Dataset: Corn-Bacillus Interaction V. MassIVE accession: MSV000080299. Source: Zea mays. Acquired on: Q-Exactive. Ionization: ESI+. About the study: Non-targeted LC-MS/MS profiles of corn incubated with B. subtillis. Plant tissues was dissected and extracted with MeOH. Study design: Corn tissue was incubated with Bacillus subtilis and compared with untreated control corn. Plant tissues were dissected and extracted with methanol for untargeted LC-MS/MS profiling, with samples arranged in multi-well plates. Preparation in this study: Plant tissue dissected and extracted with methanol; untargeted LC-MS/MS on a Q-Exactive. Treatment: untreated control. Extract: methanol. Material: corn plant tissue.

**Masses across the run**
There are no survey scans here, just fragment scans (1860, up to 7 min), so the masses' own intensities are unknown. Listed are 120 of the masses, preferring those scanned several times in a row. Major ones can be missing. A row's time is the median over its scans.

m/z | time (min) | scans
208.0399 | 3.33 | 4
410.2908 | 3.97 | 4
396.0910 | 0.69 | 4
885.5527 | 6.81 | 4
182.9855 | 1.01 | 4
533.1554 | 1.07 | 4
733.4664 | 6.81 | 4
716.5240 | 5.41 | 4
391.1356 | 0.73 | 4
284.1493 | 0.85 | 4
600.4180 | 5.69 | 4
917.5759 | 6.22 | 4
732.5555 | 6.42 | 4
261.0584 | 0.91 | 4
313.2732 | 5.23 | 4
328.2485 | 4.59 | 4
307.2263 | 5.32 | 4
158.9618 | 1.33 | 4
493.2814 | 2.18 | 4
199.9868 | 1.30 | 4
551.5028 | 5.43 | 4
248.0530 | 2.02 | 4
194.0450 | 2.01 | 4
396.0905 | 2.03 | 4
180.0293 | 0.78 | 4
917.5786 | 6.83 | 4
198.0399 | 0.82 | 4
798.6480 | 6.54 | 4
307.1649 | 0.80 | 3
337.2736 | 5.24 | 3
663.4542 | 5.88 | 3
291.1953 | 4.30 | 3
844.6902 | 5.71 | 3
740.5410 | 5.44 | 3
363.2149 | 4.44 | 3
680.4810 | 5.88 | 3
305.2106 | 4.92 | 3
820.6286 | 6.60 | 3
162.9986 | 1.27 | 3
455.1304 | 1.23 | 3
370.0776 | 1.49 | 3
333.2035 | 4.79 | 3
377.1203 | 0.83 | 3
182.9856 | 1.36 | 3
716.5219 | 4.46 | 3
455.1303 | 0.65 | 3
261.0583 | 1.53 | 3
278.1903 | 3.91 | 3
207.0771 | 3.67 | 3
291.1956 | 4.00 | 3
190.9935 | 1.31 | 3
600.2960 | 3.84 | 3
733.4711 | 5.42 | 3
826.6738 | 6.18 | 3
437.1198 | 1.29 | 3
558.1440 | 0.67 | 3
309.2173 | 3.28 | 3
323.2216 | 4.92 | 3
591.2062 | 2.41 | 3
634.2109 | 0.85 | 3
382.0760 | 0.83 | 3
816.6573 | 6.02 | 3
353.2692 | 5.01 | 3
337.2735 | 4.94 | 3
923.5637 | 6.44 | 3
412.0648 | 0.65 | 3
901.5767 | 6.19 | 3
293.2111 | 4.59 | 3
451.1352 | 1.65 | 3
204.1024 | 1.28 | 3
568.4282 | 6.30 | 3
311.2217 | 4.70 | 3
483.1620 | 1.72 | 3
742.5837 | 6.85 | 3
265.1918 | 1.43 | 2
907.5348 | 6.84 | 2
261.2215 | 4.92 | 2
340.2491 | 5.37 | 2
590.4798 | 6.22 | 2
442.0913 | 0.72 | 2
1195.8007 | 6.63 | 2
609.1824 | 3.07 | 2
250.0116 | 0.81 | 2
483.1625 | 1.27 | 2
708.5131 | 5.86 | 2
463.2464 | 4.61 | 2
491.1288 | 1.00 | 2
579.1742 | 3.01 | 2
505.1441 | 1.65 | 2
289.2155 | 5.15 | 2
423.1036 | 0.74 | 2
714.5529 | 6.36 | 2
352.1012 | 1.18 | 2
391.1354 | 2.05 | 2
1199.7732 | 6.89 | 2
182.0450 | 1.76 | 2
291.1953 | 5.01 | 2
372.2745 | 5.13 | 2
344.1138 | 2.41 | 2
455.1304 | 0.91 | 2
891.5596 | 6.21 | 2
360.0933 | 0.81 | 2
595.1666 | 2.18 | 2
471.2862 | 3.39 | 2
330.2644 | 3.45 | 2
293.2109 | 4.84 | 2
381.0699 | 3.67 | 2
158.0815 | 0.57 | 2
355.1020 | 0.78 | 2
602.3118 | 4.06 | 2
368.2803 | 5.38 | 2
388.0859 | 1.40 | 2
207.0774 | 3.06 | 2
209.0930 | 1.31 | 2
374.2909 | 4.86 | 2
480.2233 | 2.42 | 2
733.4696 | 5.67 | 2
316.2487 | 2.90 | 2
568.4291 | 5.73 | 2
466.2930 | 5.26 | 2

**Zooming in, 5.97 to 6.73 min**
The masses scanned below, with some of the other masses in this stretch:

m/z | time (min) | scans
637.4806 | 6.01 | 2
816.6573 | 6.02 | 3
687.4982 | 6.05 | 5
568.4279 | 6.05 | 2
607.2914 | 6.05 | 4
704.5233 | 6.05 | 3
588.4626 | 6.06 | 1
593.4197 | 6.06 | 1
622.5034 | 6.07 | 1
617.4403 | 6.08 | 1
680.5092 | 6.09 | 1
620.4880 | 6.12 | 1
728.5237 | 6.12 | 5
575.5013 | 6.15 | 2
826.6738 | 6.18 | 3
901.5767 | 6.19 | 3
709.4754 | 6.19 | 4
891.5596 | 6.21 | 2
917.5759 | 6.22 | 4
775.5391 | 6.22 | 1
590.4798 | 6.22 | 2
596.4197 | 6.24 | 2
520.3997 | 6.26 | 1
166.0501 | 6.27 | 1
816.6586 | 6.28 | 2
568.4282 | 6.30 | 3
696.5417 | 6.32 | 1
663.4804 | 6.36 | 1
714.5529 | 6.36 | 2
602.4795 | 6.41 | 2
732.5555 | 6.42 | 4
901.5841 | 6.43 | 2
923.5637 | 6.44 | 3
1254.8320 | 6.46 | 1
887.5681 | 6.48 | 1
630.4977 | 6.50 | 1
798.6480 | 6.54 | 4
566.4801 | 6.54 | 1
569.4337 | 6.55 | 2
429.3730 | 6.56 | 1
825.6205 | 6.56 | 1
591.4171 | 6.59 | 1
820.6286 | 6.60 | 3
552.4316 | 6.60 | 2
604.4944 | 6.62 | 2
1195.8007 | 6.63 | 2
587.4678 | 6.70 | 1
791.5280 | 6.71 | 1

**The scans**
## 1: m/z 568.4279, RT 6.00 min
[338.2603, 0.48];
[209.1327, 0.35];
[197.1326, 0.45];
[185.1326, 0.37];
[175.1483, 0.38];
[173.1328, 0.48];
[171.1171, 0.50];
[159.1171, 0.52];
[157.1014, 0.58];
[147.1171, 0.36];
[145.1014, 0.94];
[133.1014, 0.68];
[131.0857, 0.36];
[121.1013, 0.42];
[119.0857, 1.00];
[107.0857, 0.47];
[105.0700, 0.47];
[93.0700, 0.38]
Fragments with one fitting formula: 173.1328 C13H17+, 171.1171 C13H15+, 159.1171 C12H15+, 157.1014 C12H13+, 147.1171 C11H15+, 145.1014 C11H13+, 133.1014 C10H13+, 131.0857 C10H11+, 121.1013 C9H13+, 119.0857 C9H11+, 107.0857 C8H11+, 105.0700 C8H9+, 93.0700 C7H9+. Ranked ion formulas (unconfirmed): C36H59NO2P+, score 0.15.

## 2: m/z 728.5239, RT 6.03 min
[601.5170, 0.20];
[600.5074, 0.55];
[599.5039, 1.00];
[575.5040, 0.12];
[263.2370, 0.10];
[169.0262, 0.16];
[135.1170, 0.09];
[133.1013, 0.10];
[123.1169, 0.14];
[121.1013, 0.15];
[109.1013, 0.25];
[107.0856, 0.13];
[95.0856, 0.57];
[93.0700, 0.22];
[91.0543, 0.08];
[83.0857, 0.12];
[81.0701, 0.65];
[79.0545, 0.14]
Tentative composition C40H75NO8P+. Confidence 0.79.
Assigned peaks:
m/z 601.5170 C39H69O4+ (CH6NO4P lost)
m/z 599.5039 C39H67O4+
m/z 575.5040 C37H67O4+ (C3H8NO4P lost)
m/z 263.2370 C18H31O+
m/z 169.0262 C4H10O5P+
m/z 135.1170 C10H15+
m/z 133.1013 C10H13+
m/z 123.1169 C9H15+
m/z 121.1013 C9H13+
m/z 109.1013 C8H13+
m/z 107.0856 C8H11+
m/z 95.0856 C7H11+
m/z 93.0700 C7H9+
m/z 91.0543 C7H7+
m/z 83.0857 C6H11+
m/z 81.0701 C6H9+
m/z 79.0545 C6H7+

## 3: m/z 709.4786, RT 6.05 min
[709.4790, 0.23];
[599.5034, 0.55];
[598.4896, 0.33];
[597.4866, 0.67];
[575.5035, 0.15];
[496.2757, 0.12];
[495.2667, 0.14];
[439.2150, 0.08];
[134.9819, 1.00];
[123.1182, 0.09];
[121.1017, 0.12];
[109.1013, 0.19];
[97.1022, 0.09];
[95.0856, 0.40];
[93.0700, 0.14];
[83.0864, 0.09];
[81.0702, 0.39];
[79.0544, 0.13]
Ion C38H71NaO8P+, likely [M+Na]+ of C38H71O8P; structure open. Confidence 0.92.
Assigned peaks:
m/z 709.4790 C38H71NaO8P+ precursor
m/z 599.5034 C37H68NaO4+ (CH3O4P lost)
m/z 134.9819 CH5NaO4P+
m/z 121.1017 C9H13+
m/z 109.1013 C8H13+
m/z 97.1022 C7H13+
m/z 95.0856 C7H11+
m/z 93.0700 C7H9+
m/z 83.0864 C6H11+
m/z 81.0702 C6H9+
m/z 79.0544 C6H7+

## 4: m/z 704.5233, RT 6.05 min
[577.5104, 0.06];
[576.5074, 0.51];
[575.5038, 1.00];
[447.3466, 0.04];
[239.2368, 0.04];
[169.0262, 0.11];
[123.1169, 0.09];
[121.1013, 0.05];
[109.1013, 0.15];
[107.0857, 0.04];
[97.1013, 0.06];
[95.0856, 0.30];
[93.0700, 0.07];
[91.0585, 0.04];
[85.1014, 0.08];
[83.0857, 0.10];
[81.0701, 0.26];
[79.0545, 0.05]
Ion C38H75NO8P+, likely [M+NH4]+ of C38H71O8P; structure open. Confidence 0.97. Class: Glycerophospholipids.
Assigned peaks:
m/z 575.5038 C37H67O4+
m/z 239.2368 C16H31O+
m/z 169.0262 C4H10O5P+
m/z 123.1169 C9H15+
m/z 121.1013 C9H13+
m/z 109.1013 C8H13+
m/z 107.0857 C8H11+
m/z 97.1013 C7H13+
m/z 95.0856 C7H11+
m/z 93.0700 C7H9+
m/z 85.1014 C6H13+
m/z 83.0857 C6H11+
m/z 81.0701 C6H9+
m/z 79.0545 C6H7+

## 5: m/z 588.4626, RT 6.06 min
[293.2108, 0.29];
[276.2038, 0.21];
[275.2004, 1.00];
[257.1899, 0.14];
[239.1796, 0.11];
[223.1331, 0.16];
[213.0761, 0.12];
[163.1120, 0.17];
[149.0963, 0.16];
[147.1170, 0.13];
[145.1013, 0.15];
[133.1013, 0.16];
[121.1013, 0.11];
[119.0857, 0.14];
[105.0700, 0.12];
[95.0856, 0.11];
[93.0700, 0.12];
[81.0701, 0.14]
Tentative composition C36H62NO5+. Confidence 0.59.
Assigned peaks:
m/z 293.2108 C18H29O3+
m/z 275.2004 C18H27O2+
m/z 257.1899 C18H25O+
m/z 239.1796 C18H23+
m/z 223.1331 C13H19O3+
m/z 213.0761 C10H13O5+
m/z 163.1120 C11H15O+
m/z 149.0963 C10H13O+
m/z 147.1170 C11H15+
m/z 145.1013 C11H13+
m/z 133.1013 C10H13+
m/z 121.1013 C9H13+
m/z 119.0857 C9H11+
m/z 105.0700 C8H9+
m/z 95.0856 C7H11+
m/z 93.0700 C7H9+
m/z 81.0701 C6H9+

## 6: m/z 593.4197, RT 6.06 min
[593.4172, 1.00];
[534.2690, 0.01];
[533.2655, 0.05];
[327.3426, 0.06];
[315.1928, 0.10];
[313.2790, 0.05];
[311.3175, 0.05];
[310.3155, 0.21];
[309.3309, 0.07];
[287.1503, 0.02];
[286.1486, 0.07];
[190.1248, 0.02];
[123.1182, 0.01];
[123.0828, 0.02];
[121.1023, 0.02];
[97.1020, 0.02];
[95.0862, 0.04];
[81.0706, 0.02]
Fragments with one fitting formula: 97.1020 C7H13+, 95.0862 C7H11+, 81.0706 C6H9+.

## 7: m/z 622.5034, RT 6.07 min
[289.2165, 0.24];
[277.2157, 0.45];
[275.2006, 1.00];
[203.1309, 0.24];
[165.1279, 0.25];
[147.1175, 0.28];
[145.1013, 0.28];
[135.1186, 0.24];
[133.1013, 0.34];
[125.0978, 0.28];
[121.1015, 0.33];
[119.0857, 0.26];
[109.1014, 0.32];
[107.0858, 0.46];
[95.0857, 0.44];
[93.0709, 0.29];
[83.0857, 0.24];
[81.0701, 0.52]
Ranked ion formulas (unconfirmed): C37H68NO6+, score 0.62. If right, neutral C37H64O6, [M+NH4]+. Assuming C37H68NO6+: fragments: 289.2165 C19H29O2+, 277.2157 C18H29O2+, 275.2006 C18H27O2+, 165.1279 C11H17O+, 147.1175 C11H15+, 145.1013 C11H13+, 133.1013 C10H13+, 121.1015 C9H13+, 119.0857 C9H11+, 109.1014 C8H13+, 107.0858 C8H11+, 95.0857 C7H11+, 93.0709 C7H9+, 83.0857 C6H11+, 81.0701 C6H9+.

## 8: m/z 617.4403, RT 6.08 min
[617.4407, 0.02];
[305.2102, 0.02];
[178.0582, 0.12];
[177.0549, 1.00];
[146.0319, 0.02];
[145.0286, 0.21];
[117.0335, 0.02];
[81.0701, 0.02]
Tentatively COc1cc(C=CC(=O)OCC2COC(=O)CCCCCCCCCCCCCCCCCCCCCCCO2)ccc1O or a related isomer (C37H60O7, [M+H]+). Confidence 0.51.
Assigned peaks:
m/z 617.4407 C37H61O7+ precursor
m/z 177.0549 C10H9O3+
m/z 145.0286 C9H5O2+
Chance of each structure:
COc1cc(C=CC(=O)OCC2COC(=O)CCCCCCCCCCCCCCCCCCCCCCCO2)ccc1O as [M+H]+: 0.32
COc1cc(C=CC(=O)OCCCCCCCCCCCCCCCCCCCCCCCC(=O)OCC(O)CO)ccc1O as [M+H-H2O]+: 0.09
other: 0.59

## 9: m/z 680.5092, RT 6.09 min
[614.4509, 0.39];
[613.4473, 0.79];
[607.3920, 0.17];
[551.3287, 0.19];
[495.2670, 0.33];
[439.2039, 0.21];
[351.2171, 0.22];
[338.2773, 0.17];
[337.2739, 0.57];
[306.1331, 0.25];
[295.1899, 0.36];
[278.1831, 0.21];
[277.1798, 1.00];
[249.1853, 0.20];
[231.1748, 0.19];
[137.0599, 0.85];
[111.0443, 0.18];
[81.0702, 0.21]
Tentative composition C39H70NO8+. Confidence 0.73.
Assigned peaks:
m/z 613.4473 C38H61O6+
m/z 351.2171 C20H31O5+
m/z 337.2739 C21H37O3+
m/z 306.1331 C16H20NO5+
m/z 295.1899 C17H27O4+
m/z 277.1798 C17H25O3+
m/z 249.1853 C16H25O2+
m/z 231.1748 C16H23O+
m/z 137.0599 C8H9O2+
m/z 111.0443 C6H7O2+
m/z 81.0702 C6H9+

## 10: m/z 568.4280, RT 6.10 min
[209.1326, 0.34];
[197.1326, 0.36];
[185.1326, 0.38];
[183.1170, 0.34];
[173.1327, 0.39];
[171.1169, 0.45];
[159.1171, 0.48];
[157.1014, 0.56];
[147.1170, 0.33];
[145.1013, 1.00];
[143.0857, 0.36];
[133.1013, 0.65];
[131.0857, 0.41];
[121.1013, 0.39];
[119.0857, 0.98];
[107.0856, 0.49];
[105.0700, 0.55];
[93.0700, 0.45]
Fragments with one fitting formula: 173.1327 C13H17+, 171.1169 C13H15+, 159.1171 C12H15+, 157.1014 C12H13+, 147.1170 C11H15+, 145.1013 C11H13+, 143.0857 C11H11+, 133.1013 C10H13+, 131.0857 C10H11+, 121.1013 C9H13+, 119.0857 C9H11+, 107.0856 C8H11+, 105.0700 C8H9+, 93.0700 C7H9+. Ranked ion formulas (unconfirmed): C36H59NO2P+, score 0.13.

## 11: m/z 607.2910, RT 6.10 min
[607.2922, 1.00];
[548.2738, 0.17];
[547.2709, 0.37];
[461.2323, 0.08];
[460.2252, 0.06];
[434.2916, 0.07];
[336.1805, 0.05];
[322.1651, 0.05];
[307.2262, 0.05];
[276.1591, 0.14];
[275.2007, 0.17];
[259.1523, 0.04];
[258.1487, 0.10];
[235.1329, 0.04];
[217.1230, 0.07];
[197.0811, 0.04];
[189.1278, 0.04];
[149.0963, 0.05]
Tentative composition C36H39N4O5+. Confidence 0.63.
Assigned peaks:
m/z 607.2922 C36H39N4O5+ precursor
m/z 547.2709 C34H35N4O3+ (C2H4O2 lost)
m/z 336.1805 C18H26NO5+
m/z 322.1651 C17H24NO5+
m/z 276.1591 C16H22NO3+
m/z 275.2007 C18H27O2+
m/z 258.1487 C16H20NO2+
m/z 235.1329 C14H19O3+
m/z 217.1230 C14H17O2+
m/z 197.0811 C10H13O4+
m/z 189.1278 C13H17O+
m/z 149.0963 C10H13O+

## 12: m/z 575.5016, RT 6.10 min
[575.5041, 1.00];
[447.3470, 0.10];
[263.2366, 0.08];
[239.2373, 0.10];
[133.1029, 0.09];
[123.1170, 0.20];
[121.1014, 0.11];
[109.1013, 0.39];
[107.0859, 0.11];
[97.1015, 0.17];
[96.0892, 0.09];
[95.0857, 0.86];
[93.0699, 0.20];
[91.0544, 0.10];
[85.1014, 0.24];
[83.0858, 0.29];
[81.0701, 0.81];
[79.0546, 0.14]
Fragments with one fitting formula: 123.1170 C9H15+, 121.1014 C9H13+, 109.1013 C8H13+, 107.0859 C8H11+, 97.1015 C7H13+, 95.0857 C7H11+, 93.0699 C7H9+, 91.0544 C7H7+, 85.1014 C6H13+, 83.0858 C6H11+, 81.0701 C6H9+, 79.0546 C6H7+. Ranked ion formulas (unconfirmed): C37H67O4+, score 0.27.

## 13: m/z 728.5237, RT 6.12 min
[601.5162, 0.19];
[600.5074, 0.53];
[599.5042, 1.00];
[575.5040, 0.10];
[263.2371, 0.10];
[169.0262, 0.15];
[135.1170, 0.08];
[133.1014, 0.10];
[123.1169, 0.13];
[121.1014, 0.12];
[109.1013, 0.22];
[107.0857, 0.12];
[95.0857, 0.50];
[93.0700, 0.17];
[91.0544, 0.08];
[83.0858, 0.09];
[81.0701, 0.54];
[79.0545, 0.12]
[M+NH4]+ of C40H71O8P; probably CCCCCC=CCC=CCCCCCCCC(=O)OCC(COP(=O)(O)OC)OC(=O)CCCCCCCC=CCC=CCCCCC or a near isomer. Confidence 0.72.
Assigned peaks:
m/z 599.5042 C39H67O4+
m/z 575.5040 C37H67O4+ (C3H8NO4P lost)
m/z 263.2371 C18H31O+
m/z 169.0262 C4H10O5P+
m/z 135.1170 C10H15+
m/z 133.1014 C10H13+
m/z 123.1169 C9H15+
m/z 121.1014 C9H13+
m/z 109.1013 C8H13+
m/z 107.0857 C8H11+
m/z 95.0857 C7H11+
m/z 93.0700 C7H9+
m/z 91.0544 C7H7+
m/z 83.0858 C6H11+
m/z 81.0701 C6H9+
m/z 79.0545 C6H7+

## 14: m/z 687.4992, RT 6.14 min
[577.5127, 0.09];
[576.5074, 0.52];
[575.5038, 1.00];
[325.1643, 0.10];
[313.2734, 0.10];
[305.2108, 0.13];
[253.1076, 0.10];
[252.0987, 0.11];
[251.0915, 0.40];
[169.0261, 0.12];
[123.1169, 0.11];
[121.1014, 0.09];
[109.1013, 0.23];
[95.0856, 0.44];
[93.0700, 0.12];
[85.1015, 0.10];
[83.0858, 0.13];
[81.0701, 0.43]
Ion C38H72O8P+, likely [M+H]+ of C38H71O8P; structure open. Confidence 0.81.
Assigned peaks:
m/z 575.5038 C37H67O4+ (CH5O4P lost)
m/z 313.2734 C19H37O3+
m/z 305.2108 C19H29O3+
m/z 253.1076 C13H17O5+
m/z 252.0987 C13H16O5+•
m/z 251.0915 C13H15O5+
m/z 169.0261 C4H10O5P+
m/z 123.1169 C9H15+
m/z 121.1014 C9H13+
m/z 109.1013 C8H13+
m/z 95.0856 C7H11+
m/z 93.0700 C7H9+
m/z 85.1015 C6H13+
m/z 83.0858 C6H11+
m/z 81.0701 C6H9+
Chance of each structure for C38H71O8P [M+H]+:
CCCCCC=CCC=CCCCCCCCC(=O)OC(COC(=O)CCCCCCCCCCCCCCC)COP(=O)(O)OC: 0.21
CCCCCCCC=CCCCCCCCC(=O)OCC(COP(=O)(O)OC)OC(=O)CCCCCCCC=CCCCCCCC: 0.05
other: 0.74

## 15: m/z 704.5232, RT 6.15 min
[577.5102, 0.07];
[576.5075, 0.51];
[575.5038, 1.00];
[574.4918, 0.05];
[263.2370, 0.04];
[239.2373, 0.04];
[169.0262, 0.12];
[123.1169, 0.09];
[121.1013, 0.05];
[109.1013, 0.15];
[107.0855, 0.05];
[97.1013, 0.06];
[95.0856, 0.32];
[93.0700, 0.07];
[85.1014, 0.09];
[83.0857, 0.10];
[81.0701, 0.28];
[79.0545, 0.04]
Tentatively CCCCCC=CCC=CCCCCCCCC(=O)OC(COC(=O)CCCCCCCCCCCCCCC)COP(=O)(O)OC or a related isomer (C38H71O8P, [M+NH4]+). Confidence 0.54. Class: Glycerophospholipids.
Assigned peaks:
m/z 575.5038 C37H67O4+
m/z 239.2373 C16H31O+
m/z 169.0262 C4H10O5P+
m/z 123.1169 C9H15+
m/z 121.1013 C9H13+
m/z 109.1013 C8H13+
m/z 107.0855 C8H11+
m/z 97.1013 C7H13+
m/z 95.0856 C7H11+
m/z 93.0700 C7H9+
m/z 85.1014 C6H13+
m/z 83.0857 C6H11+
m/z 81.0701 C6H9+
m/z 79.0545 C6H7+

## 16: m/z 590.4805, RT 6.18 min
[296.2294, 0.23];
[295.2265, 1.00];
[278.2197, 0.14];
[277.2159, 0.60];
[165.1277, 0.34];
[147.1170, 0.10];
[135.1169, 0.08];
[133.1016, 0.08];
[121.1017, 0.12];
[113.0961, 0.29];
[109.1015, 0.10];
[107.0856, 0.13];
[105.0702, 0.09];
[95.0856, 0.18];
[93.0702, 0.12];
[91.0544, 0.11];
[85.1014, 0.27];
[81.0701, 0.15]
Tentative composition C36H64NO5+. A better scan would help confirm this. Confidence 0.57.
Assigned peaks:
m/z 295.2265 C18H31O3+
m/z 277.2159 C18H29O2+
m/z 165.1277 C11H17O+
m/z 147.1170 C11H15+
m/z 135.1169 C10H15+
m/z 133.1016 C10H13+
m/z 121.1017 C9H13+
m/z 113.0961 C7H13O+
m/z 109.1015 C8H13+
m/z 107.0856 C8H11+
m/z 105.0702 C8H9+
m/z 95.0856 C7H11+
m/z 93.0702 C7H9+
m/z 91.0544 C7H7+
m/z 85.1014 C6H13+
m/z 81.0701 C6H9+

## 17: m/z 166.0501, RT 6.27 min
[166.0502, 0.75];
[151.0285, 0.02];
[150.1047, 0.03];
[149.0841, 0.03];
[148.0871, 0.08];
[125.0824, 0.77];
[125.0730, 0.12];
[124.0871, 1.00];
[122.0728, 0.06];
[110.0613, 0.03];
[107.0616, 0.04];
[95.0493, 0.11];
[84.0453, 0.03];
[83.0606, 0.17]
Tentative composition C8H8NO3+. The call may need more than this one scan. Much of the strong signal is not assigned to this ion.

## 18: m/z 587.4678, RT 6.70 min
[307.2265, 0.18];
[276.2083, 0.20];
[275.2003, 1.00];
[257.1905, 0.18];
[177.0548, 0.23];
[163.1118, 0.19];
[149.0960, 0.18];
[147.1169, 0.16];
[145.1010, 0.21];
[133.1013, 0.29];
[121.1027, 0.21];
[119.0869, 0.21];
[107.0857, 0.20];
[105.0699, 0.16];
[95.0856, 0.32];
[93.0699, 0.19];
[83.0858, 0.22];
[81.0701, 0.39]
Ion formula C37H63O5+; adduct and structure open. Confidence 0.95.
Assigned peaks:
m/z 307.2265 C19H31O3+
m/z 276.2083 C18H28O2+•
m/z 275.2003 C18H27O2+
m/z 257.1905 C18H25O+
m/z 177.0548 C10H9O3+
m/z 163.1118 C11H15O+
m/z 149.0960 C10H13O+
m/z 147.1169 C11H15+
m/z 145.1010 C11H13+
m/z 133.1013 C10H13+
m/z 107.0857 C8H11+
m/z 105.0699 C8H9+
m/z 95.0856 C7H11+
m/z 93.0699 C7H9+
m/z 83.0858 C6H11+
m/z 81.0701 C6H9+

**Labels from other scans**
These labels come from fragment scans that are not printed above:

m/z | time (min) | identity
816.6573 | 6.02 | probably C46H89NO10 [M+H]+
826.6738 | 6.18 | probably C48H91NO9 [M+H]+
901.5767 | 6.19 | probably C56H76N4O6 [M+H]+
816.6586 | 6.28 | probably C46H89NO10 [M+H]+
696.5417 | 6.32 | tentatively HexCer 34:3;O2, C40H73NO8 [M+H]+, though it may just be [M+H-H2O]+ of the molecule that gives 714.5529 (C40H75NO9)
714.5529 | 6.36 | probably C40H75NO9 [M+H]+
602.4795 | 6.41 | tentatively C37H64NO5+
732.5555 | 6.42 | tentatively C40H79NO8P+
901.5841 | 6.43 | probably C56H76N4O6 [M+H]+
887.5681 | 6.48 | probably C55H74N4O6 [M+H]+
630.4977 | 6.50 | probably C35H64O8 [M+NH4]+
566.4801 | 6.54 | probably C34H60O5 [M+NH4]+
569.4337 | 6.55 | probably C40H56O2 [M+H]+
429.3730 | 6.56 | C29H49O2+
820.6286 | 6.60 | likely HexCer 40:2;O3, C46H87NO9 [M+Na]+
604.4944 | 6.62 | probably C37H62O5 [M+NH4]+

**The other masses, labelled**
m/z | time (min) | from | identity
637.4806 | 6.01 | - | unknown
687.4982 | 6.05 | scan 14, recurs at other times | probably C38H71O8P [M+H]+ (perhaps background, or a peak's tail)
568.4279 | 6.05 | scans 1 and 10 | unknown
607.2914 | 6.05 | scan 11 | tentatively C36H39N4O5+
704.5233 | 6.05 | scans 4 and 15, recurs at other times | tentatively CCCCCC=CCC=CCCCCCCCC(=O)OC(COC(=O)CCCCCCCCCCCCCCC)COP(=O)(O)OC or an isomer, C38H71O8P [M+NH4]+ (perhaps background, or a peak's tail)
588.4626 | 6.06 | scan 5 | tentatively C36H62NO5+
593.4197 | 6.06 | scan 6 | unknown
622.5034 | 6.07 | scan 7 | unknown
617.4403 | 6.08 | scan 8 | tentatively COc1cc(C=CC(=O)OCC2COC(=O)CCCCCCCCCCCCCCCCCCCCCCCO2)ccc1O or an isomer, C37H60O7 [M+H]+
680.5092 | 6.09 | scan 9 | tentatively C39H70NO8+
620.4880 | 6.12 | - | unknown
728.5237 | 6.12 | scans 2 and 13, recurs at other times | likely CCCCCC=CCC=CCCCCCCCC(=O)OCC(COP(=O)(O)OC)OC(=O)CCCCCCCC=CCC=CCCCCC or an isomer, C40H71O8P [M+NH4]+ (perhaps background, or a peak's tail)
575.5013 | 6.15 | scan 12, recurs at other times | unknown (perhaps background, or a peak's tail)
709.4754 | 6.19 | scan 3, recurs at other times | probably C38H71O8P [M+Na]+ (perhaps background, or a peak's tail)
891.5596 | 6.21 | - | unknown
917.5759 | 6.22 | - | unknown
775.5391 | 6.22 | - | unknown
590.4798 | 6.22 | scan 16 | tentatively C36H64NO5+
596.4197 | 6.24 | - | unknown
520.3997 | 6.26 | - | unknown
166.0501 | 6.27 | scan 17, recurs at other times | tentatively C8H8NO3+ (the spectrum may be mixed) (perhaps background, or a peak's tail)
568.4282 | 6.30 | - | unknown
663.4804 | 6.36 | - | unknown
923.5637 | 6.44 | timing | probably [M+Na]+ of the molecule that gives 901.5841 (C56H76N4O6)
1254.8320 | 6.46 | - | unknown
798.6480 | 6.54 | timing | probably [M+H]+ of the molecule that gives 820.6286 (likely HexCer 40:2;O3)
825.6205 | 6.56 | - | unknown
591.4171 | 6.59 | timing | probably [M+Na]+ of the molecule that gives 569.4337 (C40H56O2)
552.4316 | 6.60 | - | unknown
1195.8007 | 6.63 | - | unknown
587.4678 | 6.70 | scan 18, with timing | probably [M+H]+ of the molecule that gives 604.4944 (C37H62O5)
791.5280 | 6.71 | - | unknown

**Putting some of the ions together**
- At 6.43 min, 2 masses probably come from one molecule, C56H76N4O6: 901.5841 [M+H]+ and 923.5637 [M+Na]+.
- At 6.55 min, 2 masses probably come from one molecule, C40H56O2: 569.4337 [M+H]+ and 591.4171 [M+Na]+.
- At 6.60 min, 2 masses probably come from one molecule, likely HexCer 40:2;O3 (C46H87NO9): 820.6286 [M+Na]+ and 798.6480 [M+H]+.
- At 6.62 min, 2 masses probably come from one molecule, C37H62O5: 604.4944 [M+NH4]+ and 587.4678 [M+H]+.